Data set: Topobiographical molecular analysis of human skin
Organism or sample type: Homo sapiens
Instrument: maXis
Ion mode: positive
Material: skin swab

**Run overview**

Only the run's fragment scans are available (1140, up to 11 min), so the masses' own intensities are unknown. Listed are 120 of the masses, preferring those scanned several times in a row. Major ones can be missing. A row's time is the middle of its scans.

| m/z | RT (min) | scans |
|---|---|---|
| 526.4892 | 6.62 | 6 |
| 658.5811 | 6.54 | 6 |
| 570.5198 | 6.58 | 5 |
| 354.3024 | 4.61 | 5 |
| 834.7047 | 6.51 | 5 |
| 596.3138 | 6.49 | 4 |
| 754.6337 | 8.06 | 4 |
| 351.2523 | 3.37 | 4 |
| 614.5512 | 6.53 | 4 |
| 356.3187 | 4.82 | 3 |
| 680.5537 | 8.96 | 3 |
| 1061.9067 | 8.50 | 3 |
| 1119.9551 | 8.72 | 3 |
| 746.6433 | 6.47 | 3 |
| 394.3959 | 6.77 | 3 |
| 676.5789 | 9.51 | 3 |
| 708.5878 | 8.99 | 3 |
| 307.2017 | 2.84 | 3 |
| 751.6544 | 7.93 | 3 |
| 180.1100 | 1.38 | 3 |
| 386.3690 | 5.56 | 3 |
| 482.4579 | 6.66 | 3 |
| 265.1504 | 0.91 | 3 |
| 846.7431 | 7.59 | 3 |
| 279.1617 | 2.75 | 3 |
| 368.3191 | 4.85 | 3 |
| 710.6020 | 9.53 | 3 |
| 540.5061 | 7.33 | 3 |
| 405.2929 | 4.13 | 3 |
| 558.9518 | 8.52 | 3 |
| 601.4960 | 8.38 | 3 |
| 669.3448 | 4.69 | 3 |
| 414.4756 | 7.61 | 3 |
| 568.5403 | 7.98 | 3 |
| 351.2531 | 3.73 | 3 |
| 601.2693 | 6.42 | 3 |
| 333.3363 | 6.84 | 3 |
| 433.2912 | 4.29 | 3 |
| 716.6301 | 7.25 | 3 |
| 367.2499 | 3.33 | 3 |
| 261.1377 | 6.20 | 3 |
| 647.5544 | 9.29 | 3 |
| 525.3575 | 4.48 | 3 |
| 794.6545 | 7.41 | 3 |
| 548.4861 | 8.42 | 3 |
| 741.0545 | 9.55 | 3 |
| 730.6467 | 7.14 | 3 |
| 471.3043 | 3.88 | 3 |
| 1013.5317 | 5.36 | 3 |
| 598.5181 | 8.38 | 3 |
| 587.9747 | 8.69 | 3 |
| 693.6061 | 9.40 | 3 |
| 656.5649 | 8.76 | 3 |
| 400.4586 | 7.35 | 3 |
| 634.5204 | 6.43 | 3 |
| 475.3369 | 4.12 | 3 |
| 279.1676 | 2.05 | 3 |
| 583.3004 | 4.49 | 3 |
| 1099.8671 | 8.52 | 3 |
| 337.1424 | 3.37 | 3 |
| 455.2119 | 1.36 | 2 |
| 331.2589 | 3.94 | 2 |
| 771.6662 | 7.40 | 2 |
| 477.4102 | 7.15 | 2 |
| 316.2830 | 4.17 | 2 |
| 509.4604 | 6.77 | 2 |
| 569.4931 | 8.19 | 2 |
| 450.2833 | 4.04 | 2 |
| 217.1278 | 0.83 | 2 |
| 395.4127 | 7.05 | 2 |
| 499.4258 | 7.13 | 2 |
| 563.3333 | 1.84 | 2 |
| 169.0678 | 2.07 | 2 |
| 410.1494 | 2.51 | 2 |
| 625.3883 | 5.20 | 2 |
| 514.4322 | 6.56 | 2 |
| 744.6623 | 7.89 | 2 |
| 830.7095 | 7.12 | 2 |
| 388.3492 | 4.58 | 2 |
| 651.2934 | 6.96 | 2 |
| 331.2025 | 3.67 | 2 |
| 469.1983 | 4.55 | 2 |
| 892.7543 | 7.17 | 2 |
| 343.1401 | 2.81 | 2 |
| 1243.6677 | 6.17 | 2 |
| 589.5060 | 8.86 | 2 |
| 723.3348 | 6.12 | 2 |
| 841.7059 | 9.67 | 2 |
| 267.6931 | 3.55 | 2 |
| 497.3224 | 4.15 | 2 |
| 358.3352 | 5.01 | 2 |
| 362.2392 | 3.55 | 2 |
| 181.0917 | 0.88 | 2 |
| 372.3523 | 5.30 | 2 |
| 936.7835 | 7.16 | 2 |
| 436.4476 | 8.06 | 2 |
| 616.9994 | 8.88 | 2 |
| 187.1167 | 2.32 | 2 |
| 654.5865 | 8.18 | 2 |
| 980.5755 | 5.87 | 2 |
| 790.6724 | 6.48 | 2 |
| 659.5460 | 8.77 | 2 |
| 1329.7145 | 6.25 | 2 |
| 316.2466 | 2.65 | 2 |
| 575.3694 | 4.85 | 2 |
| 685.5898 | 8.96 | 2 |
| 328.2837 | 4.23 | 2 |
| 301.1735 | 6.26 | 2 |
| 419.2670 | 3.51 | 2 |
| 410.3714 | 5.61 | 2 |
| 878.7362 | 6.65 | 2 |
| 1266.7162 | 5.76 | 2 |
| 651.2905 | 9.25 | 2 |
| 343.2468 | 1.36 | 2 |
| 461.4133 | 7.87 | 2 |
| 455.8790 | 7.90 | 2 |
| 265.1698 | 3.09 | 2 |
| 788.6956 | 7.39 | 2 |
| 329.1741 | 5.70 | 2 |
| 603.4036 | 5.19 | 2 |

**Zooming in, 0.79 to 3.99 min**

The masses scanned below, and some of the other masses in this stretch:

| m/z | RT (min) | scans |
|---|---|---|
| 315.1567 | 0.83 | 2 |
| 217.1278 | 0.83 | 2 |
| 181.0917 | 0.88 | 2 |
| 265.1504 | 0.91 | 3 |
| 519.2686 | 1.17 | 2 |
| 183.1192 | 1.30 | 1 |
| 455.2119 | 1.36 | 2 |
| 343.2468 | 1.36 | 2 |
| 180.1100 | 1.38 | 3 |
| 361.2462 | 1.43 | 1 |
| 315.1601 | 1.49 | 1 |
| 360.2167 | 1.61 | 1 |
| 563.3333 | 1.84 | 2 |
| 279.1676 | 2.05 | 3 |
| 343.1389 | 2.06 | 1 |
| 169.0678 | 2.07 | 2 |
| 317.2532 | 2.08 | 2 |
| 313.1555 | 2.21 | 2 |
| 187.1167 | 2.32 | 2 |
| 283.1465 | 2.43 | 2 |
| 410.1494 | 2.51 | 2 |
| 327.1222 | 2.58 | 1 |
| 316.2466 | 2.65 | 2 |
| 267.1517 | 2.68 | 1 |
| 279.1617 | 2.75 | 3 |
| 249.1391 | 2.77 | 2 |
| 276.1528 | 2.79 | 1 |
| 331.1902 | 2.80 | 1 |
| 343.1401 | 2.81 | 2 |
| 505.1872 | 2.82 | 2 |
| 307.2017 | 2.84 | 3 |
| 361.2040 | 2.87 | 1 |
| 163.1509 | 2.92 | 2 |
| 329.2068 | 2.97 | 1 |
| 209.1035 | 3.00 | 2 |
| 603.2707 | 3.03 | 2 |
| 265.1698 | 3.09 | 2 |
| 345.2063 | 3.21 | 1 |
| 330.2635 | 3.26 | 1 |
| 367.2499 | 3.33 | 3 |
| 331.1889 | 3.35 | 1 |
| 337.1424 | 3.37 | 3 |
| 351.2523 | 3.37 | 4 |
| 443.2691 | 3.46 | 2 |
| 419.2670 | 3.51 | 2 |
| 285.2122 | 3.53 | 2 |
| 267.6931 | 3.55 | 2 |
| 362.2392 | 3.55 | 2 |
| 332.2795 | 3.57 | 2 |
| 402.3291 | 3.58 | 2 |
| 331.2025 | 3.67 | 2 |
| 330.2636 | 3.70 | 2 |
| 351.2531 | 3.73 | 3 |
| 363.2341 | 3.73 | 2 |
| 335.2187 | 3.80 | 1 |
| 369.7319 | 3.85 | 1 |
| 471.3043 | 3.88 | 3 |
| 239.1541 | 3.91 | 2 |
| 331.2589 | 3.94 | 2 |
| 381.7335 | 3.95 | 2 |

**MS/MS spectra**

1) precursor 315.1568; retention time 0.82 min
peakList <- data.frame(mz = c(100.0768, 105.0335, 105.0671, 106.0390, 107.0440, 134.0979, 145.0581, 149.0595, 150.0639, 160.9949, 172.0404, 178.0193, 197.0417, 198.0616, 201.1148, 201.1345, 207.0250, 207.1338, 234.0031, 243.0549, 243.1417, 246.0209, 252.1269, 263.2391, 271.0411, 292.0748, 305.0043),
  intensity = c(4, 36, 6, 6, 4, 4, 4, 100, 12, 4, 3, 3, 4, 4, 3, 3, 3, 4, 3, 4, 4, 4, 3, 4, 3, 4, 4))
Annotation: Ion formula probably C17H24NaO4+.
Peaks:
  105.0335: C7H5O+
  149.0595: C9H9O2+
Possible structures for C17H24O4 [M+Na]+ (probability):
  2-octanoyloxyethyl benzoate, CCCCCCCC(=O)OCCOC(=O)c1ccccc1: 0.19
  2-(2-ethylhexanoyloxy)ethyl benzoate, CCCCC(CC)C(=O)OCCOC(=O)c1ccccc1: 0.05
  other: 0.76

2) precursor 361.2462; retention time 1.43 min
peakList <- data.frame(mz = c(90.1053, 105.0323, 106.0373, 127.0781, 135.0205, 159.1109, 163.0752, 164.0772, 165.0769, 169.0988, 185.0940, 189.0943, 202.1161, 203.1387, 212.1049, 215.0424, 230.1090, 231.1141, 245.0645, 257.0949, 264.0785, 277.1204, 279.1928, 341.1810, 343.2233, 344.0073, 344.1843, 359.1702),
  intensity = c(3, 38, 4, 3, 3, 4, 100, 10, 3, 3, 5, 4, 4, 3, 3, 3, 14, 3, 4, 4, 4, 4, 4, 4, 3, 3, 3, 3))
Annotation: Ion formula probably C21H33N2O3+. This scan alone may not settle the call.
Peaks:
  105.0323: C7H5O+
  163.0752: C10H11O2+
  185.0940: C13H13O+
  279.1928: C17H27O3+ loss of C4H6N2

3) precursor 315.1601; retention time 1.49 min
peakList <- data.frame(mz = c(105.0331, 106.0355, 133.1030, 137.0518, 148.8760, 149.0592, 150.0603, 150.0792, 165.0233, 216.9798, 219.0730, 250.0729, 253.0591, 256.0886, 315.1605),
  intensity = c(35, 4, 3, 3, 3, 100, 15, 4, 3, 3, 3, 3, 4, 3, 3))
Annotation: Ion formula probably C19H23O4+. This scan alone may not settle the call.
Peaks:
  105.0331: C7H5O+
  149.0592: C9H9O2+
  315.1605: C19H23O4+ precursor
Possible structures for C19H22O4 [M+H]+ (probability):
  2-(4-butoxyphenoxy)ethyl benzoate, CCCCOc1ccc(OCCOC(=O)c2ccccc2)cc1: 0.09
  2-[1-(4-ethylphenoxy)ethoxy]ethyl benzoate, CCc1ccc(OC(C)OCCOC(=O)c2ccccc2)cc1: 0.03
  2-[2-(1-phenylethoxy)ethoxy]ethyl benzoate, CC(OCCOCCOC(=O)c1ccccc1)c1ccccc1: 0.03
  other: 0.85

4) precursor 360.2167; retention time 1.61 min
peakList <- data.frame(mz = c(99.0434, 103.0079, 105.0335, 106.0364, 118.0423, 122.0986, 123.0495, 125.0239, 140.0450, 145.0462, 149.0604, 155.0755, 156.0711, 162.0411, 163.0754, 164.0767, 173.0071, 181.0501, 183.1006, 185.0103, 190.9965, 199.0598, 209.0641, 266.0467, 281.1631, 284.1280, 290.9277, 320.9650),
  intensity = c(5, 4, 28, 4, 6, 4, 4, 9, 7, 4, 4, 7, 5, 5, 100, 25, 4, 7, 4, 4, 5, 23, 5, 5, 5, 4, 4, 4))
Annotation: Ion formula probably C21H30NO4+.
Peaks:
  99.0434: C5H7O2+
  105.0335: C7H5O+
  125.0239: C6H5O3+
  149.0604: C9H9O2+
  163.0754: C10H11O2+
  181.0501: C9H9O4+
  183.1006: C10H15O3+

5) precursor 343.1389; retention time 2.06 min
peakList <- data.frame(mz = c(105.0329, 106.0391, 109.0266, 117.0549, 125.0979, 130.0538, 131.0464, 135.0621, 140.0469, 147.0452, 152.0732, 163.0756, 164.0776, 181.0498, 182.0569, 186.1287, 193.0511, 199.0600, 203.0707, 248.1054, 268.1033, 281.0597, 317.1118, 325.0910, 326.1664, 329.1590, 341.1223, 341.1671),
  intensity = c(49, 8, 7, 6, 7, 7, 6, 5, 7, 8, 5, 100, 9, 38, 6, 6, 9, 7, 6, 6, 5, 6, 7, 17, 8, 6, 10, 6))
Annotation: Ion formula probably C16H23O8+. This ion alone may not settle the call.
Peaks:
  105.0329: C7H5O+
  109.0266: C6H5O2+
  117.0549: C5H9O3+
  163.0756: C10H11O2+
  181.0498: C9H9O4+
  199.0600: C9H11O5+

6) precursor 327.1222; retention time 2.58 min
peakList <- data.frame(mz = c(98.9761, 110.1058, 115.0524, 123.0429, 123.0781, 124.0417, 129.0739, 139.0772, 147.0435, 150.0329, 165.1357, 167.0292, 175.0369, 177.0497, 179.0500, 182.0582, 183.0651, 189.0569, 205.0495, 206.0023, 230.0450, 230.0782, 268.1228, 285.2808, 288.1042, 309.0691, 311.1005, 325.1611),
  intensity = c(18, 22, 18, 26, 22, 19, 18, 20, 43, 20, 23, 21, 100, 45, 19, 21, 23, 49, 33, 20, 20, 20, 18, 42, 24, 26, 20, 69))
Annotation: Ion formula probably C19H19O5+. This scan alone may not settle the call.

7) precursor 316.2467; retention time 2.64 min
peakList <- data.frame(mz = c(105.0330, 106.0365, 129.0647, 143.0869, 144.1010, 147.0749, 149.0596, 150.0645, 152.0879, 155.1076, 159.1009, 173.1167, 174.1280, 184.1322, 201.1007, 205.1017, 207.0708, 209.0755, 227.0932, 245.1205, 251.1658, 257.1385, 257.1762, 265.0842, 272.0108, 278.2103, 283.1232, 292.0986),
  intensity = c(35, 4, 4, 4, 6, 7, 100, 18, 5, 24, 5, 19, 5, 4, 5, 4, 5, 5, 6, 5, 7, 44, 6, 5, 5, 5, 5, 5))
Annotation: Ion formula probably C17H34NO4+.
Peaks:
  105.0330: C7H5O+
  144.1010: C7H14NO2+
  149.0596: C9H9O2+
  155.1076: C9H15O2+
  159.1009: C8H15O3+
  173.1167: C9H17O3+
  184.1322: C10H18NO2+
  257.1762: C14H25O4+ loss of C3H9N

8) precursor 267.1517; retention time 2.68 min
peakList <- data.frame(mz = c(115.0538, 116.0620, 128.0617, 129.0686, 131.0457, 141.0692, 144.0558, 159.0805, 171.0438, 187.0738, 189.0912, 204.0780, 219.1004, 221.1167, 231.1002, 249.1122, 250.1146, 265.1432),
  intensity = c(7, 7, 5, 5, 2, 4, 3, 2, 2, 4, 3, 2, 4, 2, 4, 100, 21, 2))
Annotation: Likely metal adduct ion.

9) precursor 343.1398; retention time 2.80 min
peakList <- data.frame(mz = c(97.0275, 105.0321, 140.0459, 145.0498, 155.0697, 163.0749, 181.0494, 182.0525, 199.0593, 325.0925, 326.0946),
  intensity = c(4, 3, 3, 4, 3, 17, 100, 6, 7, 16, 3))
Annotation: Ion formula probably C17H19N4O4+. This scan alone may not settle the call.
Peaks:
  97.0275: C5H5O2+
  163.0749: C10H11O2+
  199.0593: C10H7N4O+

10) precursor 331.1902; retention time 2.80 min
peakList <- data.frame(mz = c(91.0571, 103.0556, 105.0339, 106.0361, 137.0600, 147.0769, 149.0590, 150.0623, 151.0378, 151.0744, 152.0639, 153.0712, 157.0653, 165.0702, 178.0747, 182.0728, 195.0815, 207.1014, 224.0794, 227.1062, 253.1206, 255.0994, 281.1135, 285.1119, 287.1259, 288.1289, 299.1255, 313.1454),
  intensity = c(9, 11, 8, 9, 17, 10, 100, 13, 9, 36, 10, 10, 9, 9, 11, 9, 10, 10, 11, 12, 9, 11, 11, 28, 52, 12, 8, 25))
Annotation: Ion formula probably C20H27O4+.
Peaks:
  105.0339: C7H5O+
  137.0600: C8H9O2+
  149.0590: C9H9O2+
  151.0378: C8H7O3+
  151.0744: C9H11O2+
  157.0653: C11H9O+
  165.0702: C13H9+
  207.1014: C12H15O3+
  227.1062: C15H15O2+
  253.1206: C17H17O2+
  287.1259: C17H19O4+ loss of C3H8

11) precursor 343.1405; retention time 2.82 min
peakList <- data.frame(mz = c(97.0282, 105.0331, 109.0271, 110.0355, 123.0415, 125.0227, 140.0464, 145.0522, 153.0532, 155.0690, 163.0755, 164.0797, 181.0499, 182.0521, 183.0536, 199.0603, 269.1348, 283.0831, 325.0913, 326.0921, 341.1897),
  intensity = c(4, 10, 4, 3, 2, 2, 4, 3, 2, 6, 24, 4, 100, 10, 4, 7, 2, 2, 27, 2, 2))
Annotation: Ion formula probably C17H19N4O4+. This scan alone may not settle the call.
Peaks:
  105.0331: C7H5O+
  155.0690: C8H11O3+
  163.0755: C10H11O2+
  199.0603: C10H7N4O+

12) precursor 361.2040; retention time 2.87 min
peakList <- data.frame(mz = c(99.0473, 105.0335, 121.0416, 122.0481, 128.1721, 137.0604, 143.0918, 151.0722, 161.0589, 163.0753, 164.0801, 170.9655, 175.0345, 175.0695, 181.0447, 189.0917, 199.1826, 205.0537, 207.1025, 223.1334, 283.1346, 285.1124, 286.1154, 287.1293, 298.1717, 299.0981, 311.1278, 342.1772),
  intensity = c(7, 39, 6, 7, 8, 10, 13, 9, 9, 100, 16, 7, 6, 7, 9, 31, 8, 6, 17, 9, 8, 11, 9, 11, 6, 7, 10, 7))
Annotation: Ion formula probably C21H29O5+. This scan alone may not settle the call.
Peaks:
  105.0335: C7H5O+
  137.0604: C8H9O2+
  161.0589: C10H9O2+
  163.0753: C10H11O2+
  189.0917: C12H13O2+
  207.1025: C12H15O3+
  223.1334: C13H19O3+
  283.1346: C18H19O3+
  287.1293: C17H19O4+ loss of C4H10O

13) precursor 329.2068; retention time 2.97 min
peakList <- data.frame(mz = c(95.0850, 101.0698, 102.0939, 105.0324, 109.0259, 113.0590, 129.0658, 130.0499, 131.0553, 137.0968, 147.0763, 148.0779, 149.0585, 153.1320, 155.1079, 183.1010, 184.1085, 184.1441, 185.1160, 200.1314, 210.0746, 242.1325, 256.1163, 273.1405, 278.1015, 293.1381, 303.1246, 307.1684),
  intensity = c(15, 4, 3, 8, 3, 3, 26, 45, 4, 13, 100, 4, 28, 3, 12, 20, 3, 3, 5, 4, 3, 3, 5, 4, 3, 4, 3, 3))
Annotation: Ion C16H29N2O5+, likely [M+H]+ of C16H28N2O5; structure open. Likely class: Carboxylic acids and derivatives.
Peaks:
  95.0850: C7H11+
  105.0324: C7H5O+
  129.0658: C5H9N2O2+
  130.0499: C5H8NO3+
  137.0968: C9H13O+
  147.0763: C5H11N2O3+
  149.0585: C9H9O2+
  183.1010: C10H15O3+
  185.1160: C10H17O3+
  256.1163: C12H18NO5+ loss of C4H11N

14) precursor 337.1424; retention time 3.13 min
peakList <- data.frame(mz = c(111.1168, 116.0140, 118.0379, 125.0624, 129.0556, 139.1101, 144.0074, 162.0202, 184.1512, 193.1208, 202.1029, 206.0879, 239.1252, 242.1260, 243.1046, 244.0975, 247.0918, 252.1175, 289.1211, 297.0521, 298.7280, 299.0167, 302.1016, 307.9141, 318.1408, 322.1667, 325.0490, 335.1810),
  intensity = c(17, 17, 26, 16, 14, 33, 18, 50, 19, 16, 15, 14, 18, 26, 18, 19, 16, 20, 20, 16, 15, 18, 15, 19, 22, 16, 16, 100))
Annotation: Ion formula probably C19H22NaO4+. This ion alone may not settle the call.

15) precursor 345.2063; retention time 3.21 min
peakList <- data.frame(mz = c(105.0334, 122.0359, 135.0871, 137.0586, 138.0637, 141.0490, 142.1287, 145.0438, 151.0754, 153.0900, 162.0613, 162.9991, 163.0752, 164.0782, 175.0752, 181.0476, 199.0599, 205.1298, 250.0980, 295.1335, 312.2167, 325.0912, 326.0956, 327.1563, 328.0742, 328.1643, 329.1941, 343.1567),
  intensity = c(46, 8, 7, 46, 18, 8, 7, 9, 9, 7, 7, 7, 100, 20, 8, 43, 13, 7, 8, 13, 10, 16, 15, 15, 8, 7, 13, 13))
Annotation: Ion formula probably C21H29O4+.
Peaks:
  105.0334: C7H5O+
  137.0586: C8H9O2+
  151.0754: C9H11O2+
  153.0900: C9H13O2+
  163.0752: C10H11O2+
  175.0752: C11H11O2+
  181.0476: C9H9O4+

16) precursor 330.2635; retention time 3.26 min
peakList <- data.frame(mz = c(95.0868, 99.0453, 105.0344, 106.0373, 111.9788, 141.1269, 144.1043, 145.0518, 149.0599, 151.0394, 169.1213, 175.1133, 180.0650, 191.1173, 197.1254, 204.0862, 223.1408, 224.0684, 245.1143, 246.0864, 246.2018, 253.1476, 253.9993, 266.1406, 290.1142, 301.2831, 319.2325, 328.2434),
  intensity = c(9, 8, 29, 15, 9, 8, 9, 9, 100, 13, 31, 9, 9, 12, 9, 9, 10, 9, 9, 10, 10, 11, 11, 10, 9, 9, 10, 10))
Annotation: Ion formula probably C18H36NO4+. This scan alone may not settle the call.
Peaks:
  95.0868: C7H11+
  99.0453: C5H7O2+
  105.0344: C7H5O+
  141.1269: C9H17O+
  149.0599: C9H9O2+
  169.1213: C10H17O2+

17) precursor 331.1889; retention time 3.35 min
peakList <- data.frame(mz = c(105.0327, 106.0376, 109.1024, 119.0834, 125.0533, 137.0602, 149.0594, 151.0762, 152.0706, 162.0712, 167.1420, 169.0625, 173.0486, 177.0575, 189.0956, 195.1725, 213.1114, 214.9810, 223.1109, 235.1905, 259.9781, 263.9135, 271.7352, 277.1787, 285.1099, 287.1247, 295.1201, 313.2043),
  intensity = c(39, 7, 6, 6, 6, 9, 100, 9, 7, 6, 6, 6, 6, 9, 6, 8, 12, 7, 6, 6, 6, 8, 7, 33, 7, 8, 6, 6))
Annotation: Ion formula probably C20H27O4+. This scan alone may not settle the call.
Peaks:
  105.0327: C7H5O+
  109.1024: C8H13+
  119.0834: C9H11+
  137.0602: C8H9O2+
  149.0594: C9H9O2+
  151.0762: C9H11O2+
  167.1420: C11H19O+
  169.0625: C12H9O+
  195.1725: C13H23O+
  213.1114: C11H17O4+
  277.1787: C17H25O3+ loss of C3H2O
  287.1247: C17H19O4+ loss of C3H8

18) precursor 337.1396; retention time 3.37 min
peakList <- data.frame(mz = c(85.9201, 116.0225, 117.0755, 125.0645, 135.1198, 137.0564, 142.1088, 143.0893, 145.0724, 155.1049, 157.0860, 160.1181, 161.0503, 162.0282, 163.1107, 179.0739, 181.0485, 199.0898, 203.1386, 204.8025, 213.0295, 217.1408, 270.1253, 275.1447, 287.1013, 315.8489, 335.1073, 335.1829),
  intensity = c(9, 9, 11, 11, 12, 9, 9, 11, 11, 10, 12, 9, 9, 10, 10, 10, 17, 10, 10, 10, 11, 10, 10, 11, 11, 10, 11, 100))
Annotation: Ion formula probably C19H22NaO4+. This ion alone may not settle the call.

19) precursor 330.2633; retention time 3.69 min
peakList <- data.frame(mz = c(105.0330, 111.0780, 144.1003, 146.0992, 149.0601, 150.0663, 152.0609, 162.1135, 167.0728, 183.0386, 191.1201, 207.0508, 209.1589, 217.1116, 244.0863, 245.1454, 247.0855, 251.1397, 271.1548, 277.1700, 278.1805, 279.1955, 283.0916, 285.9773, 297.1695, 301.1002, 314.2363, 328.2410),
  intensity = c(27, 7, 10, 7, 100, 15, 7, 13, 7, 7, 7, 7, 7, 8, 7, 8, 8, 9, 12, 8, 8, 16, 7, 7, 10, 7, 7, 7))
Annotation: Ion formula probably C18H36NO4+. This scan alone may not settle the call.
Peaks:
  105.0330: C7H5O+
  111.0780: C7H11O+
  144.1003: C7H14NO2+
  149.0601: C9H9O2+

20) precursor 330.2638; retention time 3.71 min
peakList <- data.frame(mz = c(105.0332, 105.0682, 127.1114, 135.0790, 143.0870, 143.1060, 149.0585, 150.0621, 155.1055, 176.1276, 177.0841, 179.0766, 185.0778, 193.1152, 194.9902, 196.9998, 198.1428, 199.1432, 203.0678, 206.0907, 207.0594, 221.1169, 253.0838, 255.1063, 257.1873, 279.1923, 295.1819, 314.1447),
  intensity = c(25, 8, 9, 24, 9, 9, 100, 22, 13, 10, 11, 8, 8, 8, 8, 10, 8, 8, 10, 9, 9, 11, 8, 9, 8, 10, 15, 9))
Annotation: Ion formula probably C18H36NO4+.
Peaks:
  105.0332: C7H5O+
  105.0682: C8H9+
  127.1114: C8H15O+
  135.0790: C9H11O+
  143.1060: C8H15O2+
  149.0585: C9H9O2+
  155.1055: C9H15O2+
  176.1276: C8H18NO3+

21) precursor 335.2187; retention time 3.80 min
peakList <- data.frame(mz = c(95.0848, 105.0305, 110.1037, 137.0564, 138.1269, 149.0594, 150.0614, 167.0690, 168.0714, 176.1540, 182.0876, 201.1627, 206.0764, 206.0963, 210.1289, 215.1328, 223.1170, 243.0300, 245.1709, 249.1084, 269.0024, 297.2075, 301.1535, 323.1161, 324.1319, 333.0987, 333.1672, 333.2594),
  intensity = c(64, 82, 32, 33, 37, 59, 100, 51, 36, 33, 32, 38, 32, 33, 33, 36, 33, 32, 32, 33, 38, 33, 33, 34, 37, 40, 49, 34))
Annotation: Ion formula probably C20H31O4+. This scan alone may not settle the call.

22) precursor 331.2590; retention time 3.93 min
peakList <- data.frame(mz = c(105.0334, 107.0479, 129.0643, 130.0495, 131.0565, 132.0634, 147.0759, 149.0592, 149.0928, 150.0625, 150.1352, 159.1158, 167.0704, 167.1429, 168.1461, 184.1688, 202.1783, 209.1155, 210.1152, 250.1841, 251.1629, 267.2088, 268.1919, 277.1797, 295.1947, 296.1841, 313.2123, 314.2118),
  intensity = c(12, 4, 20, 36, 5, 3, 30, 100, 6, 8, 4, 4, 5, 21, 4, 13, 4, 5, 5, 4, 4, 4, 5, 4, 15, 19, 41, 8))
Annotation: Ion formula probably C20H36NaO2+. This ion alone may not settle the call.

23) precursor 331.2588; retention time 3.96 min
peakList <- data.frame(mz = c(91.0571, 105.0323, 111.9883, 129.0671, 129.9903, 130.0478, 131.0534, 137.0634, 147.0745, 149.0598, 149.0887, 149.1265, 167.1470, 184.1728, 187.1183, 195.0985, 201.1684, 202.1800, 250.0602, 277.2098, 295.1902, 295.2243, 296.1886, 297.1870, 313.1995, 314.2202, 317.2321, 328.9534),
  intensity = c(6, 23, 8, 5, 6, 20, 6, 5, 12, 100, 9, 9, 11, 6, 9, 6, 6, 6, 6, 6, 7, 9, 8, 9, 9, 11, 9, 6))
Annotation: Ion formula probably C20H36NaO2+. This ion alone may not settle the call.

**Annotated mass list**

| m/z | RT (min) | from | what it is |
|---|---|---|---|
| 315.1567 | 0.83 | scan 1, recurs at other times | tentatively C17H24NaO4+ (perhaps background, or a peak's tail) |
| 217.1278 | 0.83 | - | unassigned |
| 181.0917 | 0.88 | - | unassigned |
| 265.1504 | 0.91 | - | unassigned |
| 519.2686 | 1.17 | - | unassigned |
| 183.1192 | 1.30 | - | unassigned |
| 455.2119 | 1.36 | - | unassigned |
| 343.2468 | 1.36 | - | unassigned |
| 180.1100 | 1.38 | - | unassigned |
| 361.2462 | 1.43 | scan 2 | tentatively C21H33N2O3+ |
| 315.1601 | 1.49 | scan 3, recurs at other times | tentatively C19H23O4+ (perhaps background, or a peak's tail) |
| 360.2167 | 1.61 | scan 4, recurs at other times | tentatively C21H30NO4+ (perhaps background, or a peak's tail) |
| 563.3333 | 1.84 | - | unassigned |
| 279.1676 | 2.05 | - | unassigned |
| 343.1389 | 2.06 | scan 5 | tentatively C16H23O8+ |
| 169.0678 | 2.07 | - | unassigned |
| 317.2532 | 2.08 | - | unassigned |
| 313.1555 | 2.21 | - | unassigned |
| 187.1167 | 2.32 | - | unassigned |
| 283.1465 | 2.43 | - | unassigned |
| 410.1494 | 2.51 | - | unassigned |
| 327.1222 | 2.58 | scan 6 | tentatively C19H19O5+ |
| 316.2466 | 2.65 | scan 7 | tentatively C17H34NO4+ |
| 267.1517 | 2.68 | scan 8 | probably a metal adduct ion |
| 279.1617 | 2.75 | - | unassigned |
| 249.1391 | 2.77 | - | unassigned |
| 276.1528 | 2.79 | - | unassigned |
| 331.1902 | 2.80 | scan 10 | tentatively C20H27O4+ |
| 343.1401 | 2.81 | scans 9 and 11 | tentatively C17H19N4O4+ |
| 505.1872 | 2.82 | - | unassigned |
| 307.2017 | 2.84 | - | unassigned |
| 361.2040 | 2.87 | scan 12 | tentatively C21H29O5+ |
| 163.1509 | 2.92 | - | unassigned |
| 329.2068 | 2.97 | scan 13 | probably C16H28N2O5 [M+H]+ |
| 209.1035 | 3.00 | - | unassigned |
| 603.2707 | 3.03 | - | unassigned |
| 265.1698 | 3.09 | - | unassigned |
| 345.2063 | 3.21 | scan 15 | tentatively C21H29O4+ |
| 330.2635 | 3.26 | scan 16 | tentatively C18H36NO4+ |
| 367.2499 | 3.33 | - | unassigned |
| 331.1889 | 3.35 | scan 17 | tentatively C20H27O4+ |
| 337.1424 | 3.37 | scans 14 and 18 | tentatively C19H22NaO4+ |
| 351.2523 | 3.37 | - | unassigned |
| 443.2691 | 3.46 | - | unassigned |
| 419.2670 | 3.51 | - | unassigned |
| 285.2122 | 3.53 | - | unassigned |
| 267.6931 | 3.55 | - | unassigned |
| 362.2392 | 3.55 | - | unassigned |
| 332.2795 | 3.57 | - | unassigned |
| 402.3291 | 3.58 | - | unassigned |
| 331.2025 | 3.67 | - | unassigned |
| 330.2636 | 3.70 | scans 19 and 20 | tentatively C18H36NO4+ |
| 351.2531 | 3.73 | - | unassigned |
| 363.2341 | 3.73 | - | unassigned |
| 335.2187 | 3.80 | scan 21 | tentatively C20H31O4+ |
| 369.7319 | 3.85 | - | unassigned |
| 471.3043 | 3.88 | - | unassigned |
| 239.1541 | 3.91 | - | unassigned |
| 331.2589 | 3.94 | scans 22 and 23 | tentatively C20H36NaO2+ |
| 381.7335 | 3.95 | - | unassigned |